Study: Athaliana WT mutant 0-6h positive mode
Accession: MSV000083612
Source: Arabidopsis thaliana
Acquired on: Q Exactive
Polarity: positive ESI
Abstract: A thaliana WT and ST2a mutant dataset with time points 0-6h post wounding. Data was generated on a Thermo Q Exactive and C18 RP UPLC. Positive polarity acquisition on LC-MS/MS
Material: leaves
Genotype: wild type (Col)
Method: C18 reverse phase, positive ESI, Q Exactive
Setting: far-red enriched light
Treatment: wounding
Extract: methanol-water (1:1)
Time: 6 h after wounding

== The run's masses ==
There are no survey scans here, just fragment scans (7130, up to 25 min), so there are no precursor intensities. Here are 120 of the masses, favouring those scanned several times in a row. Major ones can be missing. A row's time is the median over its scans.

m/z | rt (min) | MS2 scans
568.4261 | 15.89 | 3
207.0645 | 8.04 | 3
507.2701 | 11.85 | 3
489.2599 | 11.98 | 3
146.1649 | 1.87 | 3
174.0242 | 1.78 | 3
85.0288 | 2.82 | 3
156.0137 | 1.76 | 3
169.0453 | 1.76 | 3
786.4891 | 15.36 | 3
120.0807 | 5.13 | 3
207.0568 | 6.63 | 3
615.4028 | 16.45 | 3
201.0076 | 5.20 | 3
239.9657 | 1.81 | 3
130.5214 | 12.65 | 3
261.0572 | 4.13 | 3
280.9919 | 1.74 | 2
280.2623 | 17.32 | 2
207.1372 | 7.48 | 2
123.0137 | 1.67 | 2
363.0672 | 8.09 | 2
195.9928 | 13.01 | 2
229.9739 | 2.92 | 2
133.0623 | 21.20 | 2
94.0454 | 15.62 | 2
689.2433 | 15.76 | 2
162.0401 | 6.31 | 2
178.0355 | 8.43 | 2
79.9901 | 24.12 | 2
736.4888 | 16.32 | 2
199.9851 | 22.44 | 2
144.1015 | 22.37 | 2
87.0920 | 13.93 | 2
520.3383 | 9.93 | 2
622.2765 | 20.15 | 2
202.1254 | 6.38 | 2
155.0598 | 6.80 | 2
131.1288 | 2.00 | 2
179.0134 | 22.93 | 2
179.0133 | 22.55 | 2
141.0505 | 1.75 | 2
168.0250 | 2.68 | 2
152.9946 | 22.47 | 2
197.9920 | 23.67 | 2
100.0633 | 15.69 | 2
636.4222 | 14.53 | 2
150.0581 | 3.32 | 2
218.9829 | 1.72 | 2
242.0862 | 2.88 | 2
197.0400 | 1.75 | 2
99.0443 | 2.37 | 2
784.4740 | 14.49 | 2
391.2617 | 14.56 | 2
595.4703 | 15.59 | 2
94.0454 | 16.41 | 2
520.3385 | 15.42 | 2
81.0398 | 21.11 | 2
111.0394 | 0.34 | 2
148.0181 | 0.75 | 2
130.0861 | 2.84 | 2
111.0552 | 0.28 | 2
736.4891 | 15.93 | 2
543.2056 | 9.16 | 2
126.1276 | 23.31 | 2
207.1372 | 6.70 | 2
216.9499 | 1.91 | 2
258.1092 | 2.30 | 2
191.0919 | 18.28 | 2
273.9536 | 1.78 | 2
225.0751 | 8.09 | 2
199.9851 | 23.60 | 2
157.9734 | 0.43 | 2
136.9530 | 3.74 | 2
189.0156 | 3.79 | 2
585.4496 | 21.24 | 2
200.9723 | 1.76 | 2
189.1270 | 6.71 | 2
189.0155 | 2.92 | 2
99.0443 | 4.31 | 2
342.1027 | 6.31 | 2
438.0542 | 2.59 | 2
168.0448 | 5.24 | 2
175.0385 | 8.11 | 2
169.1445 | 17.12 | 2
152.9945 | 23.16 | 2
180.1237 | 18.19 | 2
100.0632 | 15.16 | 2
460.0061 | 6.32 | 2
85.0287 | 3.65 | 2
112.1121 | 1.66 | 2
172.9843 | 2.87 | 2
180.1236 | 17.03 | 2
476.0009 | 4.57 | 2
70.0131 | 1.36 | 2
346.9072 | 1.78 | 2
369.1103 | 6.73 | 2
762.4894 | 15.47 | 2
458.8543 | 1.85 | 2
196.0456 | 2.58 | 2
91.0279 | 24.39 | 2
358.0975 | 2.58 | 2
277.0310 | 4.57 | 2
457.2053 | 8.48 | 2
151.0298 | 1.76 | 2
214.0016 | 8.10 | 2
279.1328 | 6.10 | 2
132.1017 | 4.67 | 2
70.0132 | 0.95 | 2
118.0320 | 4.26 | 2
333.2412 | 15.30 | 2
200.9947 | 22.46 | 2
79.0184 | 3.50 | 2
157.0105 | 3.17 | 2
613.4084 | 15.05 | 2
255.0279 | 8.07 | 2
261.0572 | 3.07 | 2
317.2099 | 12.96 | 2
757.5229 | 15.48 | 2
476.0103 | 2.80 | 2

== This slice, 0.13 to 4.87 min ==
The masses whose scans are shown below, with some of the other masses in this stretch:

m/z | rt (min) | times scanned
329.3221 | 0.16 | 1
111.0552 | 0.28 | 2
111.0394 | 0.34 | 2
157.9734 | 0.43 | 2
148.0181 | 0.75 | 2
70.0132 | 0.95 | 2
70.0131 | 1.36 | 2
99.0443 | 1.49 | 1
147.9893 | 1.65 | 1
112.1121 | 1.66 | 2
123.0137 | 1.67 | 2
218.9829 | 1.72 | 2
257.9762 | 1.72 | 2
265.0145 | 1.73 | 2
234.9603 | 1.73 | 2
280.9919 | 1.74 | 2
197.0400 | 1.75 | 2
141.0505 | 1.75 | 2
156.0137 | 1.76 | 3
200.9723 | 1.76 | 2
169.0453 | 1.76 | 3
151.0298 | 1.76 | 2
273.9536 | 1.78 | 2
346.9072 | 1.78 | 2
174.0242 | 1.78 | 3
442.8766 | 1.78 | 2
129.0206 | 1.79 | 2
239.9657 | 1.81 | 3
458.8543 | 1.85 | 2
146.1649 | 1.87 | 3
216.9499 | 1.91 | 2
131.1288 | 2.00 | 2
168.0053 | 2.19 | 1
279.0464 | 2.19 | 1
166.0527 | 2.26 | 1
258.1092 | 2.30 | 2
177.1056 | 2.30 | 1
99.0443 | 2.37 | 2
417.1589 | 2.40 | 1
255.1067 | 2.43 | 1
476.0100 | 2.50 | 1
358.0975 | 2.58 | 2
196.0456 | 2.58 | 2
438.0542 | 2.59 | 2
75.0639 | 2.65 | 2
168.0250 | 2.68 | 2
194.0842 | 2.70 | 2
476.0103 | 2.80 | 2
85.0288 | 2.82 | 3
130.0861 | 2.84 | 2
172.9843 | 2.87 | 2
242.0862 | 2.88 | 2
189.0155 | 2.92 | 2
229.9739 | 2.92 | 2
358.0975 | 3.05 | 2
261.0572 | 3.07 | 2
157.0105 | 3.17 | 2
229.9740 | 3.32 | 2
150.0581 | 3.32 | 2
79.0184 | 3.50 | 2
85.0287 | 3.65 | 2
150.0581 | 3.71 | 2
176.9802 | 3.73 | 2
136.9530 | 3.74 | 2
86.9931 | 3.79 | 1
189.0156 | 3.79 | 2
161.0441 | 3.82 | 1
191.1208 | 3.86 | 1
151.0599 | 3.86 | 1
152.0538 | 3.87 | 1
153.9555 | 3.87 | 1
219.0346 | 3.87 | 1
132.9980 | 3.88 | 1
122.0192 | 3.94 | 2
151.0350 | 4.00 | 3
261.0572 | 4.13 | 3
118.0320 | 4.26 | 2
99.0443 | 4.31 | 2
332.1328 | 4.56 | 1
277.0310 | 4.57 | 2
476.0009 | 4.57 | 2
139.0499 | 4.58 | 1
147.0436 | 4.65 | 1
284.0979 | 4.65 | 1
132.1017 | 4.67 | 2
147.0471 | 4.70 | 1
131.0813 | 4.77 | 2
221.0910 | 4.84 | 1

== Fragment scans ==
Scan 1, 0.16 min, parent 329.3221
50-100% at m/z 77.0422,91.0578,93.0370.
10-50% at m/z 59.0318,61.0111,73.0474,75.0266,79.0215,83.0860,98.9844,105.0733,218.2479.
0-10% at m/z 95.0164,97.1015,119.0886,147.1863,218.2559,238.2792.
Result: Low-mass fragments fit 97.1015 C7H13+, 83.0860 C6H11+.

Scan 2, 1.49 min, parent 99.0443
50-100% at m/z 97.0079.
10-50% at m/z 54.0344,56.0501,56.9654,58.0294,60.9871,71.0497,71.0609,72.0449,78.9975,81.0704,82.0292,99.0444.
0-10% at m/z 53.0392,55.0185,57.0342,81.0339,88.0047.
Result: Mass differences fit CO to 71.0497. Low-mass fragments fit 71.0497 C4H7O+, 58.0294 C2H4NO+, 57.0342 C3H5O+, 54.0344 C3H4N+, 53.0392 C4H5+.

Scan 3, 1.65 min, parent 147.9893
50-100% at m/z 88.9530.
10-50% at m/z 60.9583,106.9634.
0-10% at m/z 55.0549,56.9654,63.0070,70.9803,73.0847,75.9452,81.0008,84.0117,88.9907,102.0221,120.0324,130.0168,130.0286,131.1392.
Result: Likely inorganic or metal-containing ion. Confidence 0.80.

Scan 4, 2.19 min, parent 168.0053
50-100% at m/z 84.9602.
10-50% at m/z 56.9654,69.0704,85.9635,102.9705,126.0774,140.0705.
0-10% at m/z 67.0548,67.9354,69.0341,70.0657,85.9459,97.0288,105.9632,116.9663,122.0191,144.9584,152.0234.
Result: Tentative composition C5H7KNO3+. This ion alone may not settle the call. Much of the strong signal is not assigned to this ion.

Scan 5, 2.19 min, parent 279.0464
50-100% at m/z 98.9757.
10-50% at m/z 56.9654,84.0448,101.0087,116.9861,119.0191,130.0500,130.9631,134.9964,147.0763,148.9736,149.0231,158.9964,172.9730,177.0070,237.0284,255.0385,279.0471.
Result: Unassigned.

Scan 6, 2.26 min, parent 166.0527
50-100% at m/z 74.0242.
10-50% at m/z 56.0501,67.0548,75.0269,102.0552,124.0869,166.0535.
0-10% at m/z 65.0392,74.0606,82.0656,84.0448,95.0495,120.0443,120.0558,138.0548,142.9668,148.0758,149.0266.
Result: [M+H]+ of C5H11NO3S. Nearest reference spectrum Methionine sulfoxide, C(N)(CCS(C)=O)C(=O)O; the fit is partial, so an isomer is as likely. Compound class: Carboxylic acids and derivatives.
Assigned peaks: 166.0535 = C5H12NO3S+ precursor; 149.0266 = C5H9O3S+ (loss of NH3); 102.0552 = C4H8NO2+ (loss of CH4OS); 74.0606 = C3H8NO+ (loss of C2H4O2S); 74.0242 = C2H4NO2+ (loss of C3H8OS); 56.0501 = C3H6N+

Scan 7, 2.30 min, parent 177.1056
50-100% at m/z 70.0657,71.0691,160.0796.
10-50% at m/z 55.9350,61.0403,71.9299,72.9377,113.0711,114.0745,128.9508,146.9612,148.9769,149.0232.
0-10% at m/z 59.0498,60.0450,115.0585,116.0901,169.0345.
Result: Ion formula C6H14N3O3+; adduct and structure open. The selected precursor is its M+1 isotope peak.

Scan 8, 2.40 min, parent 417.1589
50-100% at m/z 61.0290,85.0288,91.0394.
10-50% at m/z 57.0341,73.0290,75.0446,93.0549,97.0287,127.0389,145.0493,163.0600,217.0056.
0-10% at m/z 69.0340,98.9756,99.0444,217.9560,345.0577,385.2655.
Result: Likely formula C15H28O13 ([M+H]+, ion C15H29O13+). Confidence 0.95. Likely class: Glycerolipids.
Assigned peaks: 163.0600 = C6H11O5+; 145.0493 = C6H9O4+; 127.0389 = C6H7O3+; 99.0444 = C5H7O2+; 97.0287 = C5H5O2+; 93.0549 = C3H9O3+; 91.0394 = C3H7O3+; 85.0288 = C4H5O2+; 75.0446 = C3H7O2+; 73.0290 = C3H5O2+; 69.0340 = C4H5O+; 61.0290 = C2H5O2+; 57.0341 = C3H5O+

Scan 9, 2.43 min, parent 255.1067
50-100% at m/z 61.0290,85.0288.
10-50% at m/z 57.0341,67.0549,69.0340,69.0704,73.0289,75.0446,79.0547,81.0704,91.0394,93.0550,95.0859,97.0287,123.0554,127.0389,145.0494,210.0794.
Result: Likely formula C9H18O8 ([M+H]+, ion C9H19O8+). Confidence 0.97.
Assigned peaks: 145.0494 = C6H9O4+; 127.0389 = C6H7O3+; 97.0287 = C5H5O2+; 95.0859 = C7H11+; 93.0550 = C3H9O3+; 91.0394 = C3H7O3+; 85.0288 = C4H5O2+; 81.0704 = C6H9+; 79.0547 = C6H7+; 75.0446 = C3H7O2+; 73.0289 = C3H5O2+; 69.0704 = C5H9+; 69.0340 = C4H5O+; 67.0549 = C5H7+; 61.0290 = C2H5O2+; 57.0341 = C3H5O+
Candidates for C9H18O8 [M+H]+, with the chance of each: OCC(O)COC1OC(CO)C(O)C(O)C1O: 0.18; 2-(alpha-galactosyl)glycerol, OCC(CO)OC1OC(CO)C(O)C(O)C1O: 0.12; none of these: 0.70

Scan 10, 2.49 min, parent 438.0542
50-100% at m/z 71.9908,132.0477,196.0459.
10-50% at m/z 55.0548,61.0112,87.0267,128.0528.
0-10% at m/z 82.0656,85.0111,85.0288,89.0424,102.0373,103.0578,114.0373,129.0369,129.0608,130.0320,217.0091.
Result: Putatively Glucoraphanin (C12H23NO10S3, [M+H]+): CS(=O)CCCCC(=NOS(=O)(=O)O)SC1OC(CO)C(O)C(O)C1O. Belongs to Organic oxygen compounds / Organooxygen compounds.
Assigned peaks: 132.0477 = C5H10NOS+; 130.0320 = C5H8NOS+; 129.0369 = C6H9OS+; 128.0528 = C6H10NS+; 114.0373 = C5H8NS+; 103.0578 = C5H11S+; 102.0373 = C4H8NS+; 89.0424 = C4H9S+; 87.0267 = C4H7S+; 85.0288 = C4H5O2+; 85.0111 = C4H5S+; 82.0656 = C5H8N+; 71.9908 = C2H2NS+; 61.0112 = C2H5S+; 55.0548 = C4H7+

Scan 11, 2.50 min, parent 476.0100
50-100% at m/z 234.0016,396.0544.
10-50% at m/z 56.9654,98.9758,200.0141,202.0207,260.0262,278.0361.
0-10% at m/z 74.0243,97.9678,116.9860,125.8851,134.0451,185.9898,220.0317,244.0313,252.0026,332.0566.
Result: Appears at about the same time as scan 10, and the two masses fit one molecule, C12H23NO10S3, as [M+H]+ there and [M+K]+ here. [M+K]+ of C12H23NO10S3. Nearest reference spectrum Glucoraphanin, CS(=O)CCCCC(=NOS(=O)(=O)O)SC1OC(CO)C(O)C(O)C1O; the fit is partial, so an isomer is as likely. (Organooxygen compounds).
Assigned peaks: 396.0544 = C12H23KNO7S2+ (loss of SO3); 278.0361 = C6H16NO7S2+; 260.0262 = C6H14NO6S2+; 200.0141 = C6H11KNO2S+

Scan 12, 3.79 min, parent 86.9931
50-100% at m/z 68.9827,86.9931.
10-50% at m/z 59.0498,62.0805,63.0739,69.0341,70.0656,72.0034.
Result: Mass differences fit H2O to 68.9827.

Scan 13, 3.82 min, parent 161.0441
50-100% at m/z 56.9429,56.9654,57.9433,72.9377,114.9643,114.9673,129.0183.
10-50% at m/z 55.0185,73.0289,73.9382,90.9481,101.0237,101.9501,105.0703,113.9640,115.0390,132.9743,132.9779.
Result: Likely formula C6H8O5 ([M+H]+, ion C6H9O5+). Much of the strong signal is not assigned to this ion.

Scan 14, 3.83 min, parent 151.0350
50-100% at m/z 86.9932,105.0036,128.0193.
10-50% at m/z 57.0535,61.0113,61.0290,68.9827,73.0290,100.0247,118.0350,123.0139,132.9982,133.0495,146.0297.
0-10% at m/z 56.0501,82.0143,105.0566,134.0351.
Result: Probably not a sample metabolite as such: magnesium adduct ion, MgC5H7N2O2+. Confidence 0.59.

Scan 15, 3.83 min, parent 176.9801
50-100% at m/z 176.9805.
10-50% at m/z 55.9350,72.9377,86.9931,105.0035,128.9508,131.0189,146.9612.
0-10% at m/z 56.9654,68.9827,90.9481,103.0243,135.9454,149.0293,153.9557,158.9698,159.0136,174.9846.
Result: Likely inorganic or metal-containing ion. Confidence 0.80.

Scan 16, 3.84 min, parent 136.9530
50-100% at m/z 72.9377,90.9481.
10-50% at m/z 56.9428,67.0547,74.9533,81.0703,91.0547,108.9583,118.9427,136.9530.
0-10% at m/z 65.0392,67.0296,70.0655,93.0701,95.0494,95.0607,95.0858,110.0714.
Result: Probably not a sample metabolite as such: iron adduct ion, FeCH5O4+. Confidence 0.97.

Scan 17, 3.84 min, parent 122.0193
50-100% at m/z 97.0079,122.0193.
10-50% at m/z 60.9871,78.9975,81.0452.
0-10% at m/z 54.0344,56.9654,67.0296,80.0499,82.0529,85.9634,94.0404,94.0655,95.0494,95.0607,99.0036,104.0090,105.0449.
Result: No annotation.

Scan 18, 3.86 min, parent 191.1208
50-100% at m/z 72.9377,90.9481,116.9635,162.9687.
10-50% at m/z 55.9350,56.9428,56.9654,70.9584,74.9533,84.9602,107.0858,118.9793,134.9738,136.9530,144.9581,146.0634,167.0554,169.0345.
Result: Mass differences fit C2H7N to 146.0634.

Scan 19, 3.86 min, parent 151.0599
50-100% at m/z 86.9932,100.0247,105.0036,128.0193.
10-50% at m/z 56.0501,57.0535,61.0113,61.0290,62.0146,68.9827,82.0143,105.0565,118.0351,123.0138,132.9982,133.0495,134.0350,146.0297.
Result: Mass differences fit NH3 to 134.0350, H2O to 133.0495. Low-mass fragments fit 61.0290 C2H5O2+, 56.0501 C3H6N+.

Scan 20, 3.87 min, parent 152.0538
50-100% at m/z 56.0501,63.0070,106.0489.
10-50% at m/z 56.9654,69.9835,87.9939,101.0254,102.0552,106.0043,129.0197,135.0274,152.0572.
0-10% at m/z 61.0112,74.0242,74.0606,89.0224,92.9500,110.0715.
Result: Tentative composition C5H6N5O+.

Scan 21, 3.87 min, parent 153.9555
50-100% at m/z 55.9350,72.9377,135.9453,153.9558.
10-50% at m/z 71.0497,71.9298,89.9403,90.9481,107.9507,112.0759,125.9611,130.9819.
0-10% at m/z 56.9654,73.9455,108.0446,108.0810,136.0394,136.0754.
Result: Likely inorganic or metal-containing ion. Confidence 0.80.

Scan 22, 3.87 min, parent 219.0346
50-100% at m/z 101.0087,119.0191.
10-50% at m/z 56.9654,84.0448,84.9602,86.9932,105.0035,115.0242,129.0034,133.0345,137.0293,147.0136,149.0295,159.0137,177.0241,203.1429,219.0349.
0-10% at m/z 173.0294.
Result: Mass differences fit C2H2O to 177.0241, C2H4O2 to 159.0137, C3H2O3 to 133.0345, C5H8O4 to 86.9932.

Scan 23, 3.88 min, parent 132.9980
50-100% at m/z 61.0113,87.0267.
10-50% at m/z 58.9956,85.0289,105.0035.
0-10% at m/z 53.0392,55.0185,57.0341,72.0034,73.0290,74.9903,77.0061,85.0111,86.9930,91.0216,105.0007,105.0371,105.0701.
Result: Mass differences fit CO to 105.0035.

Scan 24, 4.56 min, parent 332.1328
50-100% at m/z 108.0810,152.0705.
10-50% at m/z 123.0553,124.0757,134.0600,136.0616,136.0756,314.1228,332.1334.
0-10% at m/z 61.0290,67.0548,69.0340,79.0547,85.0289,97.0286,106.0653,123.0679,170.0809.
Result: Ion formula C14H22NO8+; adduct and structure open. Confidence 1.00. Likely class: Pyridines and derivatives.
Assigned peaks: 332.1334 = C14H22NO8+ precursor; 314.1228 = C14H20NO7+ (loss of H2O); 170.0809 = C8H12NO3+; 152.0705 = C8H10NO2+; 136.0756 = C8H10NO+; 136.0616 = C4H10NO4+; 134.0600 = C8H8NO+; 124.0757 = C7H10NO+; 108.0810 = C7H10N+; 106.0653 = C7H8N+; 97.0286 = C5H5O2+; 85.0289 = C4H5O2+; 69.0340 = C4H5O+; 67.0548 = C5H7+

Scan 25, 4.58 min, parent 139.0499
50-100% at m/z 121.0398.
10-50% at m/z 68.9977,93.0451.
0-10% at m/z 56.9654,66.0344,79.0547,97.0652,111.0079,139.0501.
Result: Likely formula C6H6N2O2 ([M+H]+, ion C6H7N2O2+). Confidence 0.99.
Assigned peaks: 139.0501 = C6H7N2O2+ precursor; 121.0398 = C6H5N2O+ (loss of H2O); 93.0451 = C5H5N2+ (loss of CH2O2); 68.9977 = C3HO2+ (loss of C3H6N2)

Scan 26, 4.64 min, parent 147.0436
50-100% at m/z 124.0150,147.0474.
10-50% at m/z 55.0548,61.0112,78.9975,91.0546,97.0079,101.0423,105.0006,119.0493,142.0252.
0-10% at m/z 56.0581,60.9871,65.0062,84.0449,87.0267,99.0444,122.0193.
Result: Mass differences fit CO to 119.0493. Low-mass fragments fit 99.0444 C5H7O2+, 91.0546 C7H7+, 84.0449 C4H6NO+, 55.0548 C4H7+. Often a marker: 91.0546 (benzyl or tropylium); isomers are possible.

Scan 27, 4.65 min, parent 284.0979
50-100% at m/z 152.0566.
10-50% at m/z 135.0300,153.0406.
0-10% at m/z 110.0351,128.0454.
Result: Likely formula C10H13N5O5 ([M+H]+, ion C10H14N5O5+). Confidence 1.00. Likely class: Purine nucleosides.
Assigned peaks: 153.0406 = C5H5N4O2+; 152.0566 = C5H6N5O+; 110.0351 = C4H4N3O+
Candidates for C10H13N5O5 [M+H]+, with the chance of each: Guanosine, Nc1nc2c(ncn2C2OC(CO)C(O)C2O)c(=O)[nH]1: 0.37; none of these: 0.63

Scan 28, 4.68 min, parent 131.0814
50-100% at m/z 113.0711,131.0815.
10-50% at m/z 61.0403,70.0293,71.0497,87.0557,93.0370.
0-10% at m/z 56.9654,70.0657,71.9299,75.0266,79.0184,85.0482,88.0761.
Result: Likely formula C5H10N2O2 ([M+H]+, ion C5H11N2O2+). Confidence 0.79.
Assigned peaks: 131.0815 = C5H11N2O2+ precursor; 113.0711 = C5H9N2O+ (loss of H2O); 87.0557 = C3H7N2O+ (loss of C2H4O); 71.0497 = C4H7O+ (loss of CH4N2O); 70.0657 = C4H8N+ (loss of CH3NO2); 70.0293 = C3H4NO+ (loss of C2H7NO)
Candidates for C5H10N2O2 [M+H]+, with the chance of each: 4-hydroxy-6-methyl-1,3-diazinan-2-one, CC1CC(O)NC(=O)N1: 0.35; none of these: 0.65

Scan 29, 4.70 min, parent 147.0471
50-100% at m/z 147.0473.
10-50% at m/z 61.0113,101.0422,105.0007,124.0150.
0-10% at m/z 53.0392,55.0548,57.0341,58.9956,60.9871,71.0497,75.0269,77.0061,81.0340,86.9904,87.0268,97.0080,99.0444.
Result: Ion formula C6H11O2S+; adduct and structure open. Confidence 0.98.
Assigned peaks: 147.0473 = C6H11O2S+ precursor; 105.0007 = C3H5O2S+ (loss of C3H6); 101.0422 = C5H9S+ (loss of CH2O2); 99.0444 = C5H7O2+ (loss of CH4S); 87.0268 = C4H7S+ (loss of C2H4O2); 86.9904 = C3H3OS+ (loss of C3H8O); 81.0340 = C5H5O+; 77.0061 = C2H5OS+ (loss of C4H6O); 75.0269 = C3H7S+ (loss of C3H4O2); 71.0497 = C4H7O+ (loss of C2H4OS); 61.0113 = C2H5S+ (loss of C4H6O2); 58.9956 = C2H3S+ (loss of C4H8O2); 57.0341 = C3H5O+ (loss of C3H6OS); 55.0548 = C4H7+ (loss of C2H4O2S); 53.0392 = C4H5+ (loss of C2H6O2S)

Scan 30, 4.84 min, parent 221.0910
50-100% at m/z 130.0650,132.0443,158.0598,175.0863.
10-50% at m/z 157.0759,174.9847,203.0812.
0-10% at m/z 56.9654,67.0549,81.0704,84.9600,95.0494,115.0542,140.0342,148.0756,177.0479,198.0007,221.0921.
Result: Likely formula C11H12N2O3 ([M+H]+, ion C11H13N2O3+). Confidence 0.96. Likely class: Indoles and derivatives.
Assigned peaks: 221.0921 = C11H13N2O3+ precursor; 203.0812 = C11H11N2O2+ (loss of H2O); 175.0863 = C10H11N2O+ (loss of CH2O2); 158.0598 = C10H8NO+ (loss of CH5NO2); 157.0759 = C10H9N2+ (loss of CH2O2 + H2O); 148.0756 = C9H10NO+ (loss of C2H3NO2); 140.0342 = C6H6NO3+ (loss of C5H7N); 132.0443 = C8H6NO+ (loss of C3H7NO2); 130.0650 = C9H8N+ (loss of C2H5NO3); 115.0542 = C9H7+
Candidates for C11H12N2O3 [M+H]+, with the chance of each: Oxindolylalanine, NC(CC1C(=O)Nc2ccccc21)C(=O)O: 0.39; 2-amino-3-(3-hydroxyindol-3-yl)propanoic acid, NC(CC1(O)C=Nc2ccccc21)C(=O)O: 0.05; 2-(3-amino-2-oxo-3,4-dihydro-1H-quinolin-4-yl)acetic acid, NC1C(=O)Nc2ccccc2C1CC(=O)O: 0.04; NC1CC2(O)C(O)c3ccccc3N2C1=O (in silico): 0.03; none of these: 0.49

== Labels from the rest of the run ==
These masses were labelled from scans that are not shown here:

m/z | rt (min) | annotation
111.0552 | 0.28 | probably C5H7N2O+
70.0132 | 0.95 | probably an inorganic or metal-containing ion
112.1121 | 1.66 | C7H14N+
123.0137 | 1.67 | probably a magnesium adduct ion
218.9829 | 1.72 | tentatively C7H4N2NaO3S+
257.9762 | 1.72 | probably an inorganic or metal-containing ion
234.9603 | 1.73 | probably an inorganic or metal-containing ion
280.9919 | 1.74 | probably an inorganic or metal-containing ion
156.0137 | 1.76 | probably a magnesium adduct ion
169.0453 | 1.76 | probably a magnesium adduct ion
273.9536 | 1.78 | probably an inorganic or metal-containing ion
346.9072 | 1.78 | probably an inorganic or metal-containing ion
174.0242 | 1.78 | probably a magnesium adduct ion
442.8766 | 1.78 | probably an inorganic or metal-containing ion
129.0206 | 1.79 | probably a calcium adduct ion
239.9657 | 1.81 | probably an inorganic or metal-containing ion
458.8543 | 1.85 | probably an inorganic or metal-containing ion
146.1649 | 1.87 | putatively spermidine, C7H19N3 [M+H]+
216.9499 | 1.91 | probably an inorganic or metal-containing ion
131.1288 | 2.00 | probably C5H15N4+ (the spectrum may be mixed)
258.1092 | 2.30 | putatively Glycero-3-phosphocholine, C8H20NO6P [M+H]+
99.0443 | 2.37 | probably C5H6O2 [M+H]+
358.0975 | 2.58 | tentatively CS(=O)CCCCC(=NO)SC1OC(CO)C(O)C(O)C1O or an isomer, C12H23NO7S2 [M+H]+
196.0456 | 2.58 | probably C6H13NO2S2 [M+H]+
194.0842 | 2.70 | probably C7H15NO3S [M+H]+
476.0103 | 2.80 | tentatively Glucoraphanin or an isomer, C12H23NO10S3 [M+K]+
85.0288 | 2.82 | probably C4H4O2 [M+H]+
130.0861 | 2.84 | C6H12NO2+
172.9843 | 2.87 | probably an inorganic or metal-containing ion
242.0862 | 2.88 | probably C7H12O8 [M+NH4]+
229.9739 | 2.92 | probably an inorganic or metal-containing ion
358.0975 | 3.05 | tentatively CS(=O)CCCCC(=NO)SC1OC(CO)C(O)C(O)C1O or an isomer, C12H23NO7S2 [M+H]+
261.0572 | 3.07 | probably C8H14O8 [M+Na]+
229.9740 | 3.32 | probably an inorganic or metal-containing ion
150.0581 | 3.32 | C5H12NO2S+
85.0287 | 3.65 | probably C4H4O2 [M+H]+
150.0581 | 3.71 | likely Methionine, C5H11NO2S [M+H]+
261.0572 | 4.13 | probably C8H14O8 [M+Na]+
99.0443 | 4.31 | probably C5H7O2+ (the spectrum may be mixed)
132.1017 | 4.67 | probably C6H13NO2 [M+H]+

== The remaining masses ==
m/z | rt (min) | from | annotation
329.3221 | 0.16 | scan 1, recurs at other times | not assigned (perhaps background, or a peak's tail)
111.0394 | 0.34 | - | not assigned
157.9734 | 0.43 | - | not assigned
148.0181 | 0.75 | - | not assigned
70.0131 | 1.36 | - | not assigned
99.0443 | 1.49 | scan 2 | not assigned
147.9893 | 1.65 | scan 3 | probably an inorganic or metal-containing ion
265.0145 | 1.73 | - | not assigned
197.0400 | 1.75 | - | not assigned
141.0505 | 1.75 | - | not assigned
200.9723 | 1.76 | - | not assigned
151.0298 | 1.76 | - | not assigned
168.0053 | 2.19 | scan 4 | tentatively C5H7KNO3+ (the spectrum may be mixed)
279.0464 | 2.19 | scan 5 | not assigned
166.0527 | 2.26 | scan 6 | tentatively Methionine sulfoxide or an isomer, C5H11NO3S [M+H]+
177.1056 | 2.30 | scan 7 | perhaps an isotope peak of C6H14N3O3+
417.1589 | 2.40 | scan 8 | probably C15H28O13 [M+H]+
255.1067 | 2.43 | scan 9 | probably C9H18O8 [M+H]+
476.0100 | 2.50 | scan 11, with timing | probably [M+K]+ of the molecule that gives 438.0542 (putatively Glucoraphanin)
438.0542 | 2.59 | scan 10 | putatively Glucoraphanin, C12H23NO10S3 [M+H]+
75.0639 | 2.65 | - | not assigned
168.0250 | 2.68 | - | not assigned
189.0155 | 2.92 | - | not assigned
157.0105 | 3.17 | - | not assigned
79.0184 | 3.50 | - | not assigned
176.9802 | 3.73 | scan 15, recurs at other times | probably an inorganic or metal-containing ion (perhaps background, or a peak's tail)
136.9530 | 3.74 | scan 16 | probably an iron adduct ion
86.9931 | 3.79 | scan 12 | not assigned
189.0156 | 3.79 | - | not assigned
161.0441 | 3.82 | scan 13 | probably C6H8O5 [M+H]+ (the spectrum may be mixed)
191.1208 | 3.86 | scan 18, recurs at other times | not assigned (perhaps background, or a peak's tail)
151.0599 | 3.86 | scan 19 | not assigned
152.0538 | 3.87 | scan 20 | tentatively C5H6N5O+
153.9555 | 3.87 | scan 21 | probably an inorganic or metal-containing ion
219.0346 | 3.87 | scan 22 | not assigned
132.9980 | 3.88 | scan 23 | not assigned
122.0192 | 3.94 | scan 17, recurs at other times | not assigned (perhaps background, or a peak's tail)
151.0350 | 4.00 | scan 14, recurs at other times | probably a magnesium adduct ion (perhaps background, or a peak's tail)
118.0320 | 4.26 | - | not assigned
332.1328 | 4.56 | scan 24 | C14H22NO8+
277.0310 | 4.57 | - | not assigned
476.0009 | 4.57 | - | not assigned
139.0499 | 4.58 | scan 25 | probably C6H6N2O2 [M+H]+
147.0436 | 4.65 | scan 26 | not assigned
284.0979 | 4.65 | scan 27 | probably C10H13N5O5 [M+H]+
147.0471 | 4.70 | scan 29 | C6H11O2S+
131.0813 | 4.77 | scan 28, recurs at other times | probably C5H10N2O2 [M+H]+ (perhaps background, or a peak's tail)
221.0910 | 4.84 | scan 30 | probably C11H12N2O3 [M+H]+

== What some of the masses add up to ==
- At 2.59 min, 2 masses probably come from one molecule, putatively Glucoraphanin (C12H23NO10S3): 438.0542 [M+H]+ and 476.0100 [M+K]+.